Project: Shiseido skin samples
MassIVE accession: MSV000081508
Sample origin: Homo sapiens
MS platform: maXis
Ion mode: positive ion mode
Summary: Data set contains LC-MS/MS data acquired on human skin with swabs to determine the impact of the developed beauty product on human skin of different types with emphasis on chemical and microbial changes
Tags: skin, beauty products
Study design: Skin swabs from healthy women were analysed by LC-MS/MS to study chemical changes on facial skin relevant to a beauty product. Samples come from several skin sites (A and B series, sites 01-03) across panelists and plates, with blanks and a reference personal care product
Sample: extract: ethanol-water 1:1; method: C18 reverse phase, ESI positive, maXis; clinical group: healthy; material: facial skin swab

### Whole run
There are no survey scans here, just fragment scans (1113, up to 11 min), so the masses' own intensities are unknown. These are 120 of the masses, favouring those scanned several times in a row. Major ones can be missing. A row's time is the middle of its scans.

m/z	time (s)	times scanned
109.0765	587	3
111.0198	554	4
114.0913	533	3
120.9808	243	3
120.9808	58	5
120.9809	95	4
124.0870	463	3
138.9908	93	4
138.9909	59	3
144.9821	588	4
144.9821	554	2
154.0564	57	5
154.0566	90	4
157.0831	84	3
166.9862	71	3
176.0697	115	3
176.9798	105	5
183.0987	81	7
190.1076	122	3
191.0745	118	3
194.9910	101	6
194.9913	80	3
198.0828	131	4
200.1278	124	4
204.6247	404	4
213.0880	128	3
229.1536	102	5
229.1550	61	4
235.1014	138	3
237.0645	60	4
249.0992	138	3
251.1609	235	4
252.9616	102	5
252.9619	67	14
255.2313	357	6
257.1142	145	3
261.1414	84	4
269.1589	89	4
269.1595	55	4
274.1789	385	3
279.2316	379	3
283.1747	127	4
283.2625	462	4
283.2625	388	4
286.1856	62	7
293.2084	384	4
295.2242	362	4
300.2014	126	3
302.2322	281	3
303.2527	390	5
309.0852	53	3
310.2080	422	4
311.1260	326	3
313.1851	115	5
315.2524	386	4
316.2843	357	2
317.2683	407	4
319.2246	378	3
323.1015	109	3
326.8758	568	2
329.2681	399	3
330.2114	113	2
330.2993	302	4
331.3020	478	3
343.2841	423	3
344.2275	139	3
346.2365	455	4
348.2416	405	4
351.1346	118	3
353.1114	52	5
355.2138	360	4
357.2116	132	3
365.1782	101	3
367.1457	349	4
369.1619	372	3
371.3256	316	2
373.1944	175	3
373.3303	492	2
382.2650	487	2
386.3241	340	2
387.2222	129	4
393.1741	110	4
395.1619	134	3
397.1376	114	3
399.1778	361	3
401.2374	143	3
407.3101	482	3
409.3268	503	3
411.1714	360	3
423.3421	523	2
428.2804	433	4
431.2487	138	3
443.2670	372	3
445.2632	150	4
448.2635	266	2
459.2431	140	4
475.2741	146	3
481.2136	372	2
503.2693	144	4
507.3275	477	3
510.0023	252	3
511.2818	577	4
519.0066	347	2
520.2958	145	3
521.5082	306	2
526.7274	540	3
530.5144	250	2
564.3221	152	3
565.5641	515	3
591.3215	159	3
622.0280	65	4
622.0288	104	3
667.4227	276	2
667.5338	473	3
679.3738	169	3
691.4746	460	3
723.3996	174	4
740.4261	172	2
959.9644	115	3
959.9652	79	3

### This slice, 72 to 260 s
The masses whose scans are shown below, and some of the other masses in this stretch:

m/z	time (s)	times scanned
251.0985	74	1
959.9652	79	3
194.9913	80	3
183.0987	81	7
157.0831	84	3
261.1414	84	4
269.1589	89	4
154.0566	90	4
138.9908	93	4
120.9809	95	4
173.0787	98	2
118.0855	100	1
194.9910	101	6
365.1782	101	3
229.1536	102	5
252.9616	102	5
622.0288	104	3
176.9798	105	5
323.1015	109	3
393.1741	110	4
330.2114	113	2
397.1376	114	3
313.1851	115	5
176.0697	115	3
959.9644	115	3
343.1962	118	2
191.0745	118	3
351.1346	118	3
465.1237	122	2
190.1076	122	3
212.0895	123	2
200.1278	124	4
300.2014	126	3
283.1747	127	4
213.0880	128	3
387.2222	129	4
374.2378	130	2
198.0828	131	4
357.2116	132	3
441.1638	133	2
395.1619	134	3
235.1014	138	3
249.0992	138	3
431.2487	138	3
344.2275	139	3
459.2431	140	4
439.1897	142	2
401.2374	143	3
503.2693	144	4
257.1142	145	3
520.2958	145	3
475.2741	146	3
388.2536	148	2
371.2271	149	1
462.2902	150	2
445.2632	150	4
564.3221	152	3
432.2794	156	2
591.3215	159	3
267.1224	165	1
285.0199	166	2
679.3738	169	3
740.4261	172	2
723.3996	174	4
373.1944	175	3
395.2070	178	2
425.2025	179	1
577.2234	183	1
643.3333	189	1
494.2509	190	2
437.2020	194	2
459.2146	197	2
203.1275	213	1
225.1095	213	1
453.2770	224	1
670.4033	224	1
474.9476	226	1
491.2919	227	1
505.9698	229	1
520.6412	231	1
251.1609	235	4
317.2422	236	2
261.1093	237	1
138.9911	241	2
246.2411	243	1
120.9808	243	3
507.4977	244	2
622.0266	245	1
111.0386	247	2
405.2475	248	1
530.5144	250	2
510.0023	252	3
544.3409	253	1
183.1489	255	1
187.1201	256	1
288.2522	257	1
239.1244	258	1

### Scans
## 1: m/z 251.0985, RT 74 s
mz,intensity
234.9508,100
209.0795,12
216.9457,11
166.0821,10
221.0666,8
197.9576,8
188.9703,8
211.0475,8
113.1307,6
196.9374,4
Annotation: The ion is C10H16N2NaO4+. Another ion of the same compound would help confirm this. Much of the strong signal is not assigned to this ion.

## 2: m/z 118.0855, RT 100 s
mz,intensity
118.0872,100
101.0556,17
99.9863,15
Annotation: Ion formula probably C5H12NO2+. This scan alone may not settle the call.

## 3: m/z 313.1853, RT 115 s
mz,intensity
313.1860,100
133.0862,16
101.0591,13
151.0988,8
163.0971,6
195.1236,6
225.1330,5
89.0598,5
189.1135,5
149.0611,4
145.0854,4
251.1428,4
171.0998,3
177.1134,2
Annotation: Likely formula C13H28O8 ([M+H]+, ion C13H29O8+). Likely class: Glycerolipids.
Peak assignments: 89.0598: C4H9O2+; 101.0591: C5H9O2+; 133.0862: C6H13O3+ (loss of C7H16O5); 145.0854: C7H13O3+; 149.0611: C9H9O2+; 163.0971: C7H15O4+ (loss of C6H14O4); 171.0998: C9H15O3+; 177.1134: C8H17O4+ (loss of C5H12O4); 195.1236: C8H19O5+ (loss of C5H10O3); 225.1330: C9H21O6+ (loss of C4H8O2); 313.1860: precursor
Structure candidates for C13H28O8 [M+H]+, most likely first: 0.10 OCCOCCOCCOCC(O)COCCOCCO (in silico); 0.06 pentaerythritol ethoxylate (3/4 EO/OH), OCCOCC(COCCO)(COCCO)COCCO; 0.03 OCCOCCOCCOCCOCC(O)COCCO (in silico); 0.81 other

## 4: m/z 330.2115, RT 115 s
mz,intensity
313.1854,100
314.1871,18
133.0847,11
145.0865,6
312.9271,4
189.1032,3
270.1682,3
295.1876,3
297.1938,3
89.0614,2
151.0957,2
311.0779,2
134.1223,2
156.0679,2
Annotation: Comes out with scan 3, and the two masses fit one molecule, C13H28O8, as [M+H]+ there and [M+NH4]+ here. That would make the ion C13H32NO8+.
Peak assignments: 133.0847: C6H13O3+; 145.0865: C7H13O3+; 313.1854: C13H29O8+ (loss of NH3)

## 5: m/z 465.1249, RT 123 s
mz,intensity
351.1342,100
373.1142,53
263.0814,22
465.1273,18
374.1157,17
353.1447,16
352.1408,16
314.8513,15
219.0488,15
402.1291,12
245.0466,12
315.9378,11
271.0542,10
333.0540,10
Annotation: Formula candidates: C19H21N4O10+ 0.14.

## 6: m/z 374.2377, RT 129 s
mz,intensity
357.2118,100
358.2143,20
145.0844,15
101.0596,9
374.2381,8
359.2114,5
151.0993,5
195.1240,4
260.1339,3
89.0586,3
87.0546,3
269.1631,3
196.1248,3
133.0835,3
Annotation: Likely formula C15H32O9 ([M+NH4]+, ion C15H36NO9+). Likely class: Glycerolipids.
Peak assignments: 101.0596: C5H9O2+; 145.0844: C7H13O3+; 357.2118: C15H33O9+ (loss of NH3); 374.2381: precursor
Structure candidates for C15H32O9 [M+NH4]+, most likely first: 0.06 OCCOCCOCCOCCOCC(O)COCCOCCO (in silico); 0.05 1,3-bis[2-[2-(2-hydroxyethoxy)ethoxy]ethoxy]propan-2-ol, OCCOCCOCCOCC(O)COCCOCCOCCO; 0.03 OCCOCCOCCOCCOCCOCC(O)COCCO (in silico); 0.86 other

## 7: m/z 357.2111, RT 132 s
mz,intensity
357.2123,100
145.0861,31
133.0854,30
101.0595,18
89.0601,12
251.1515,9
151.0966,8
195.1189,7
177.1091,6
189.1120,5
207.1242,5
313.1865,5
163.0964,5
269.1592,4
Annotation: Appears at about the same time as scan 6, and together they fit one molecule, C15H32O9, as [M+NH4]+ there and [M+H]+ here. The ion is then C15H33O9+.
Peak assignments: 89.0601: C4H9O2+; 101.0595: C5H9O2+; 133.0854: C6H13O3+; 145.0861: C7H13O3+; 151.0966: C6H15O4+; 163.0964: C7H15O4+ (loss of C8H18O5); 189.1120: C9H17O4+; 195.1189: C15H15+; 207.1242: C9H19O5+ (loss of C6H14O4); 251.1515: C11H23O6+ (loss of C4H10O3); 269.1592: C11H25O7+ (loss of C4H8O2); 313.1865: C13H29O8+ (loss of C2H4O); 357.2123: precursor
Structure candidates for C15H32O9 [M+H]+, most likely first: 0.08 1,3-bis[2-[2-(2-hydroxyethoxy)ethoxy]ethoxy]propan-2-ol, OCCOCCOCCOCC(O)COCCOCCOCCO; 0.08 OCCOCCOCC(COCCOCCO)OCCOCCO; 0.04 OCCOCCOCCOCCOCCOCCOCC(O)CO; 0.80 other

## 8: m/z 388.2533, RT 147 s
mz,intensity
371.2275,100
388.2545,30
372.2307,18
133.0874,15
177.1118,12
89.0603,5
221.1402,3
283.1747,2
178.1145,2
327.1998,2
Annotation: Likely Octaethylene glycol, OCCOCCOCCOCCOCCOCCOCCOCCO (C16H34O9, [M+NH4]+). Likely class: Organooxygen compounds.
Peak assignments: 89.0603: C4H9O2+ from *CCOCCO; 133.0874: C6H13O3+ from *CCOCCOCCO; 177.1118: C8H17O4+ from *CCOCCOCCOCCO; 371.2275: C16H35O9+ (loss of NH3); 388.2545: precursor
Structure candidates for C16H34O9 [M+NH4]+, most likely first: 0.89 Octaethylene glycol, OCCOCCOCCOCCOCCOCCOCCOCCO; 0.11 other

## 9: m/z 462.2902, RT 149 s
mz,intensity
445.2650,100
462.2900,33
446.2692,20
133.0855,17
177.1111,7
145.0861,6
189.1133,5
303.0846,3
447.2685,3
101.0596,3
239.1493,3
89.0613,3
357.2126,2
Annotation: Likely formula C19H40O11 ([M+NH4]+, ion C19H44NO11+). Likely class: Glycerolipids.
Peak assignments: 133.0855: C6H13O3+; 145.0861: C7H13O3+; 177.1111: C8H17O4+; 189.1133: C9H17O4+; 445.2650: C19H41O11+ (loss of NH3); 462.2900: precursor
Structure candidates for C19H40O11 [M+NH4]+, most likely first: 0.06 OCCOCCOCCOCCOCCOCC(O)COCCOCCOCCO (in silico); 0.04 OCCOCCOCCOCCOCC(O)COCCOCCOCCOCCO (in silico); 0.90 other

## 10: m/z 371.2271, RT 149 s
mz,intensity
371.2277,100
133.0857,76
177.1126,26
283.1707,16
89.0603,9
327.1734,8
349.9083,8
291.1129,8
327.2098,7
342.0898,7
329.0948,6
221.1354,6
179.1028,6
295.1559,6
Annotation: Appears at about the same time as scan 8, and together they fit one molecule, C16H34O9, as [M+NH4]+ there and [M+H]+ here. So this ion is probably C16H35O9+.
Peak assignments: 89.0603: C4H9O2+; 133.0857: C6H13O3+; 177.1126: C8H17O4+ (loss of C8H18O5); 371.2277: precursor

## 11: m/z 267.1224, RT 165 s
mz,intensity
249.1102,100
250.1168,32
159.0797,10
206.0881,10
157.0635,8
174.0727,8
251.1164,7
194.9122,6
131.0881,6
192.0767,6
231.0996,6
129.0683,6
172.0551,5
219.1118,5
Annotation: Likely formula C14H18O5 ([M+H]+, ion C14H19O5+). This scan alone may not settle the call.
Peak assignments: 129.0683: C10H9+ (loss of C4H10O5); 157.0635: C11H9O+; 159.0797: C11H11O+ (loss of C3H8O4); 231.0996: C14H15O3+ (loss of 2 H2O); 249.1102: C14H17O4+ (loss of H2O)

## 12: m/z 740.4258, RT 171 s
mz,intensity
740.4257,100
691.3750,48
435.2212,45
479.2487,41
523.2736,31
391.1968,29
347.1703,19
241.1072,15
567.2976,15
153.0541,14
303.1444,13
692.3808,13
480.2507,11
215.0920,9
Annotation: Formula candidates: C38H62NO13+ 0.26.

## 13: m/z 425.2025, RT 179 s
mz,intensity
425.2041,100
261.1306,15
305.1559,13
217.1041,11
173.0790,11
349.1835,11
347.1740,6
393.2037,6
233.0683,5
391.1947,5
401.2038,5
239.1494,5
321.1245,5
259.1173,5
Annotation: No annotation.

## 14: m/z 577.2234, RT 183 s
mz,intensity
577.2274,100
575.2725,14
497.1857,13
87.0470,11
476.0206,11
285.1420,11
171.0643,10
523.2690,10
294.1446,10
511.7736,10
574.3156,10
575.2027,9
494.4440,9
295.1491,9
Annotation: Ion formula probably C27H38NaO12+. Another ion of the same compound would help confirm this.

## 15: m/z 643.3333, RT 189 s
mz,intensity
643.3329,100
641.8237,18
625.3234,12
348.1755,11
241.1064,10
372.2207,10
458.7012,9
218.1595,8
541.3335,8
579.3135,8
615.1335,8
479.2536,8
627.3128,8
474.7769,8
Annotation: Neutral losses: H2O to 625.3234, CH2O2 + H2O to 579.3135.

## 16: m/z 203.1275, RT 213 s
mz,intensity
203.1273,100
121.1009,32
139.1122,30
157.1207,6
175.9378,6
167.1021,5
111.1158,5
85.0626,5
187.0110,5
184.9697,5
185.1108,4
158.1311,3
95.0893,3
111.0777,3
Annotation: Likely formula C10H18O4 ([M+H]+, ion C10H19O4+).
Peak assignments: 111.1158: C8H15+ (loss of C2H4O4); 121.1009: C9H13+; 139.1122: C9H15O+ (loss of CH2O2 + H2O); 157.1207: C9H17O2+ (loss of CH2O2); 203.1273: precursor
Structure candidates for C10H18O4 [M+H]+, most likely first: 0.13 Sebacic acid, O=C(O)CCCCCCCCC(=O)O; 0.87 other

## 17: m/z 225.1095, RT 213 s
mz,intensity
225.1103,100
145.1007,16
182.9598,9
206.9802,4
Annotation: Appears at about the same time as scan 16, and the two masses fit one molecule, C10H18O4, as [M+H]+ there and [M+Na]+ here. The ion is then C10H18NaO4+.

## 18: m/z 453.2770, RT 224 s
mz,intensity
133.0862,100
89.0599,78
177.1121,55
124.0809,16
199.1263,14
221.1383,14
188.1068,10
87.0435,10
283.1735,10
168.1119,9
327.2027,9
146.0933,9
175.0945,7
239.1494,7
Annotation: By mass alone: 89.0599 C4H9O2+, 87.0435 C4H7O2+.

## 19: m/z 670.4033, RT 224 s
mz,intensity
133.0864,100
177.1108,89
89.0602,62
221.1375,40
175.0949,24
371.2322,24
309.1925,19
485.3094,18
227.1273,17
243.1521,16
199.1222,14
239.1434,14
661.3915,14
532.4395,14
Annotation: Ion formula probably C31H60NO14+. This scan alone may not settle the call.
Peak assignments: 89.0602: C4H9O2+; 133.0864: C6H13O3+; 175.0949: C8H15O4+; 177.1108: C8H17O4+; 221.1375: C10H21O5+; 227.1273: C12H19O4+; 239.1434: C17H19O+; 309.1925: C14H29O7+

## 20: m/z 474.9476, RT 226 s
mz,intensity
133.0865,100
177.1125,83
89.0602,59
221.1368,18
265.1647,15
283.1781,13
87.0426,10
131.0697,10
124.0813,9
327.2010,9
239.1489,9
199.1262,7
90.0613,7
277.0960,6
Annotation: By mass alone: 89.0602 C4H9O2+, 87.0426 C4H7O2+.

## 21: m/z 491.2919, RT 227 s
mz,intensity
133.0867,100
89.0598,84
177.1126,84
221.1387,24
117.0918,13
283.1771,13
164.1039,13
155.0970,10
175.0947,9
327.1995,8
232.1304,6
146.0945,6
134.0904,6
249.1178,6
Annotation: By mass alone: 89.0598 C4H9O2+.

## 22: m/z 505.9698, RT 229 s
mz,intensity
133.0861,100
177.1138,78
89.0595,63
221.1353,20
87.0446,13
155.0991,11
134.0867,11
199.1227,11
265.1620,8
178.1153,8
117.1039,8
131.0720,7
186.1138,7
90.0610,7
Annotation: By mass alone: 117.1039 C5H13N2O+, 89.0595 C4H9O2+, 87.0446 C4H7O2+.

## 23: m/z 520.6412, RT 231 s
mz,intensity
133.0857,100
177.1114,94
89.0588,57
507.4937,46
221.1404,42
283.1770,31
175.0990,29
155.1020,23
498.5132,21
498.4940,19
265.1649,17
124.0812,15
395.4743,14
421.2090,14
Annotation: By mass alone: 89.0588 C4H9O2+.

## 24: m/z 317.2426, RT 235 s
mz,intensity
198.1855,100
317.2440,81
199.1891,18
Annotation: Ion formula probably C16H33N2O4+. This scan alone may not settle the call.
Peak assignments: 198.1855: C12H24NO+ (loss of C4H9NO3); 317.2440: precursor

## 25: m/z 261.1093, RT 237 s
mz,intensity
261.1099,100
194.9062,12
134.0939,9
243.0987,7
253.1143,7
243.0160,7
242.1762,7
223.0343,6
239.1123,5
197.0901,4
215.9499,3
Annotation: Ion formula probably C13H18NaO4+. This scan alone may not settle the call.

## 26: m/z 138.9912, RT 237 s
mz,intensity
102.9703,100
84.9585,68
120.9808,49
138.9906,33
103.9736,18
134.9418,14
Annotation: Probably not a sample metabolite as such: calcium adduct ion, CaCH7O5+.

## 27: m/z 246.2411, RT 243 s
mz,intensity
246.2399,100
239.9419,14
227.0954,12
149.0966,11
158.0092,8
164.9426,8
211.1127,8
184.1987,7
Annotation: Ion formula probably C14H32NO2+. This scan alone may not settle the call.

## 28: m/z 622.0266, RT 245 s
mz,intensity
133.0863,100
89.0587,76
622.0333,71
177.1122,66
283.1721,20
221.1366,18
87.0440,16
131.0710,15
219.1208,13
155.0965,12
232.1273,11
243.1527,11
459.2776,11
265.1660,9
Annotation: By mass alone: 89.0587 C4H9O2+, 87.0440 C4H7O2+.

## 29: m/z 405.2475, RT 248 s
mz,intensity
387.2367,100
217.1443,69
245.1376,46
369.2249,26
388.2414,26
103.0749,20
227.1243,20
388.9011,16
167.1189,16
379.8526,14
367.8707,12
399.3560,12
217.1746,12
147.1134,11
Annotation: Neutral losses: H2O to 387.2367, 2 H2O to 369.2249.

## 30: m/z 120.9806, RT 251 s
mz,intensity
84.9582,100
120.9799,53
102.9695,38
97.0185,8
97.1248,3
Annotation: Probably not a sample metabolite as such: calcium adduct ion, CaCH5O4+. This scan alone may not settle the call.

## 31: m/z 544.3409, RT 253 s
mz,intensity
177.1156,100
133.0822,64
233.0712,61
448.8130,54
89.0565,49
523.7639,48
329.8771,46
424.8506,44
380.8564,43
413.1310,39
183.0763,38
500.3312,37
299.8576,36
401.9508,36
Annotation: Ion formula probably C28H51NO7P+. Much of the strong signal is not assigned to this ion.

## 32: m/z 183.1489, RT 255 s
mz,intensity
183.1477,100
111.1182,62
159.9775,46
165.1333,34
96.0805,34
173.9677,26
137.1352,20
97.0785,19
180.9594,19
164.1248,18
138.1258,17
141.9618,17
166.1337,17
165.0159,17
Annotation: Ion formula probably C10H19N2O+. This scan alone may not settle the call.

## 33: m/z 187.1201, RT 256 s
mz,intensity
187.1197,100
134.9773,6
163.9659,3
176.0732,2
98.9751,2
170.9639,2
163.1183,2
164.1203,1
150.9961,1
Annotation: The ion is C10H16N2Na+. Another ion of the same compound would help confirm this.

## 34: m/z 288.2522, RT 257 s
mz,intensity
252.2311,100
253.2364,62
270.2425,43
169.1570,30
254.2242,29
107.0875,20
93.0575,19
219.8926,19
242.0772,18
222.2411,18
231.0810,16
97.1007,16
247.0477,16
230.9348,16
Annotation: Ion formula probably C16H34NO3+.
Peak assignments: 97.1007: C7H13+ (loss of C9H21NO3); 107.0875: C8H11+; 169.1570: C11H21O+ (loss of C5H13NO2); 252.2311: C16H30NO+ (loss of 2 H2O); 270.2425: C16H32NO2+ (loss of H2O)

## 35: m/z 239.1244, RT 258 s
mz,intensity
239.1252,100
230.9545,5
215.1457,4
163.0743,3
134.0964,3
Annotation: Ion formula probably C11H20NaO4+. Another ion of the same compound would help confirm this.

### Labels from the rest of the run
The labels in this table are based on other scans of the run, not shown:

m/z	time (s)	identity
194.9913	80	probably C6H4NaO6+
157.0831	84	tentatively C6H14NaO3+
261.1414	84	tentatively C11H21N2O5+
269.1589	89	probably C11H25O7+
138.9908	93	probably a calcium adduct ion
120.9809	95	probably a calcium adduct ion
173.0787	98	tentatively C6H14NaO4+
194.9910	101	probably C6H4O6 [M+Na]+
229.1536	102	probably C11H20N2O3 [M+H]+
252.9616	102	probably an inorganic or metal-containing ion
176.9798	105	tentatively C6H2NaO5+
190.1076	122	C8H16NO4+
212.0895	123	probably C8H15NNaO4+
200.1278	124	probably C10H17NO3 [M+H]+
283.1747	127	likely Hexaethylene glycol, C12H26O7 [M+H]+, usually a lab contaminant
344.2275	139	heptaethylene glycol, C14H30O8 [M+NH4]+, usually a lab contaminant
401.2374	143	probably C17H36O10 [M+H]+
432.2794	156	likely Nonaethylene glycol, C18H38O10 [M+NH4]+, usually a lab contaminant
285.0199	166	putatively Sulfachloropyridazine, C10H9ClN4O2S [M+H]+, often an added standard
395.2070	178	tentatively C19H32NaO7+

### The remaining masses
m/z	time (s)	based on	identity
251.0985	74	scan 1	probably C10H16N2NaO4+ (the spectrum may be mixed)
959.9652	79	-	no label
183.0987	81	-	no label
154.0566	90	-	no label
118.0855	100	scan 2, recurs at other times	tentatively C5H12NO2+ (perhaps background, or a peak's tail)
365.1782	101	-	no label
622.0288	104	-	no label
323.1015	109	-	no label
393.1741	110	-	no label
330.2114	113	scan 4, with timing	probably [M+NH4]+ of the molecule that gives 313.1851 (C13H28O8)
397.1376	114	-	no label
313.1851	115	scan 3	probably C13H28O8 [M+H]+
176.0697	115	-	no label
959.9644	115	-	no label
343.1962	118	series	likely a PEG-type polymer or detergent, in a series with steps of C2H4O
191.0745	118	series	likely a PEG-type polymer or detergent, in a series with steps of C2H4O
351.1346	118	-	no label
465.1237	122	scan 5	no label
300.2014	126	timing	probably [M+NH4]+ of the molecule that gives 283.1747 (likely Hexaethylene glycol), usually a lab contaminant
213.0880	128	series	likely a PEG-type polymer or detergent, in a series with steps of C2H4O
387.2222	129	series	likely a PEG-type polymer or detergent, in a series with steps of C2H4O
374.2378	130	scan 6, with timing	probably [M+NH4]+ of the molecule that gives 357.2116 (C15H32O9)
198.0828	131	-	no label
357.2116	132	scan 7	probably C15H32O9 [M+H]+
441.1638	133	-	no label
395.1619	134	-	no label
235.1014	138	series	likely a PEG-type polymer or detergent, in a series with steps of C2H4O
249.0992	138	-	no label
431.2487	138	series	likely a PEG-type polymer or detergent, in a series with steps of C2H4O
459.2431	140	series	likely a PEG-type polymer or detergent, in a series with steps of C2H4O
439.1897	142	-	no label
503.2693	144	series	likely a PEG-type polymer or detergent, in a series with steps of C2H4O
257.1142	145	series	likely a PEG-type polymer or detergent, in a series with steps of C2H4O
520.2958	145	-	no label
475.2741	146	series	likely a PEG-type polymer or detergent, in a series with steps of C2H4O
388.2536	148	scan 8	likely Octaethylene glycol, C16H34O9 [M+NH4]+, usually a lab contaminant
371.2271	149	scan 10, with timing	probably [M+H]+ of the molecule that gives 388.2536 (likely Octaethylene glycol), usually a lab contaminant
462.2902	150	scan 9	probably C19H40O11 [M+NH4]+, in a PEG-type series, so probably a contaminant
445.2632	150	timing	probably [M+H]+ of the molecule that gives 462.2902 (C19H40O11), in a PEG-type series, so probably a contaminant
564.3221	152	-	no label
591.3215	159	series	likely a PEG-type polymer or detergent, in a series with steps of C2H4O
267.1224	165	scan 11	probably C14H18O5 [M+H]+
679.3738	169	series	likely a PEG-type polymer or detergent, in a series with steps of C2H4O
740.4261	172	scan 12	no label
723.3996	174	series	likely a PEG-type polymer or detergent, in a series with steps of C2H4O
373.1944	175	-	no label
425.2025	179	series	likely a PEG-type polymer or detergent, in a series with steps of C2H4O
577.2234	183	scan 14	tentatively C27H38NaO12+
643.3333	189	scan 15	no label
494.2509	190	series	likely a PEG-type polymer or detergent, in a series with steps of C2H4O
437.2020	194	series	likely a PEG-type polymer or detergent, in a series with steps of C2H4O
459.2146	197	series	likely a PEG-type polymer or detergent, in a series with steps of C2H4O
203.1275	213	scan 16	probably C10H18O4 [M+H]+
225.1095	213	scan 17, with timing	probably [M+Na]+ of the molecule that gives 203.1275 (C10H18O4)
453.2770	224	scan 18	no label
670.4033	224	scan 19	tentatively C31H60NO14+
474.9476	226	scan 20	no label
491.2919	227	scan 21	no label
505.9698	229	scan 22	no label
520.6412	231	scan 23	no label
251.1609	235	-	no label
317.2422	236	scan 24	tentatively C16H33N2O4+
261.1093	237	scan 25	tentatively C13H18NaO4+
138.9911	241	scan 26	probably a calcium adduct ion
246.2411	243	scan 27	tentatively C14H32NO2+
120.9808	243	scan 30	probably a calcium adduct ion
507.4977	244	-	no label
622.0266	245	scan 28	no label
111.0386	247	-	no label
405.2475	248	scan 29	no label
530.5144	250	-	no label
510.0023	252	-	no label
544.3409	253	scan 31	tentatively C28H51NO7P+ (the spectrum may be mixed)
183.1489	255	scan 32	tentatively C10H19N2O+
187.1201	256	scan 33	probably C10H16N2Na+
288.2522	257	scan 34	tentatively C16H34NO3+
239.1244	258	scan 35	tentatively C11H20NaO4+

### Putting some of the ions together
- At 115 s, 2 masses probably come from one molecule, C13H28O8: 313.1851 [M+H]+ and 330.2114 [M+NH4]+.
- At 127 s, 2 masses probably come from one molecule, likely Hexaethylene glycol (C12H26O7), usually a lab contaminant: 283.1747 [M+H]+ and 300.2014 [M+NH4]+.
- At 132 s, 2 masses probably come from one molecule, C15H32O9: 357.2116 [M+H]+ and 374.2378 [M+NH4]+.
- At 148 s, 2 masses probably come from one molecule, likely Octaethylene glycol (C16H34O9), usually a lab contaminant: 388.2536 [M+NH4]+ and 371.2271 [M+H]+.
- At 150 s, 2 masses probably come from one molecule, C19H40O11, in a PEG-type series, so probably a contaminant: 462.2902 [M+NH4]+ and 445.2632 [M+H]+.
- At 213 s, 2 masses probably come from one molecule, C10H18O4: 203.1275 [M+H]+ and 225.1095 [M+Na]+.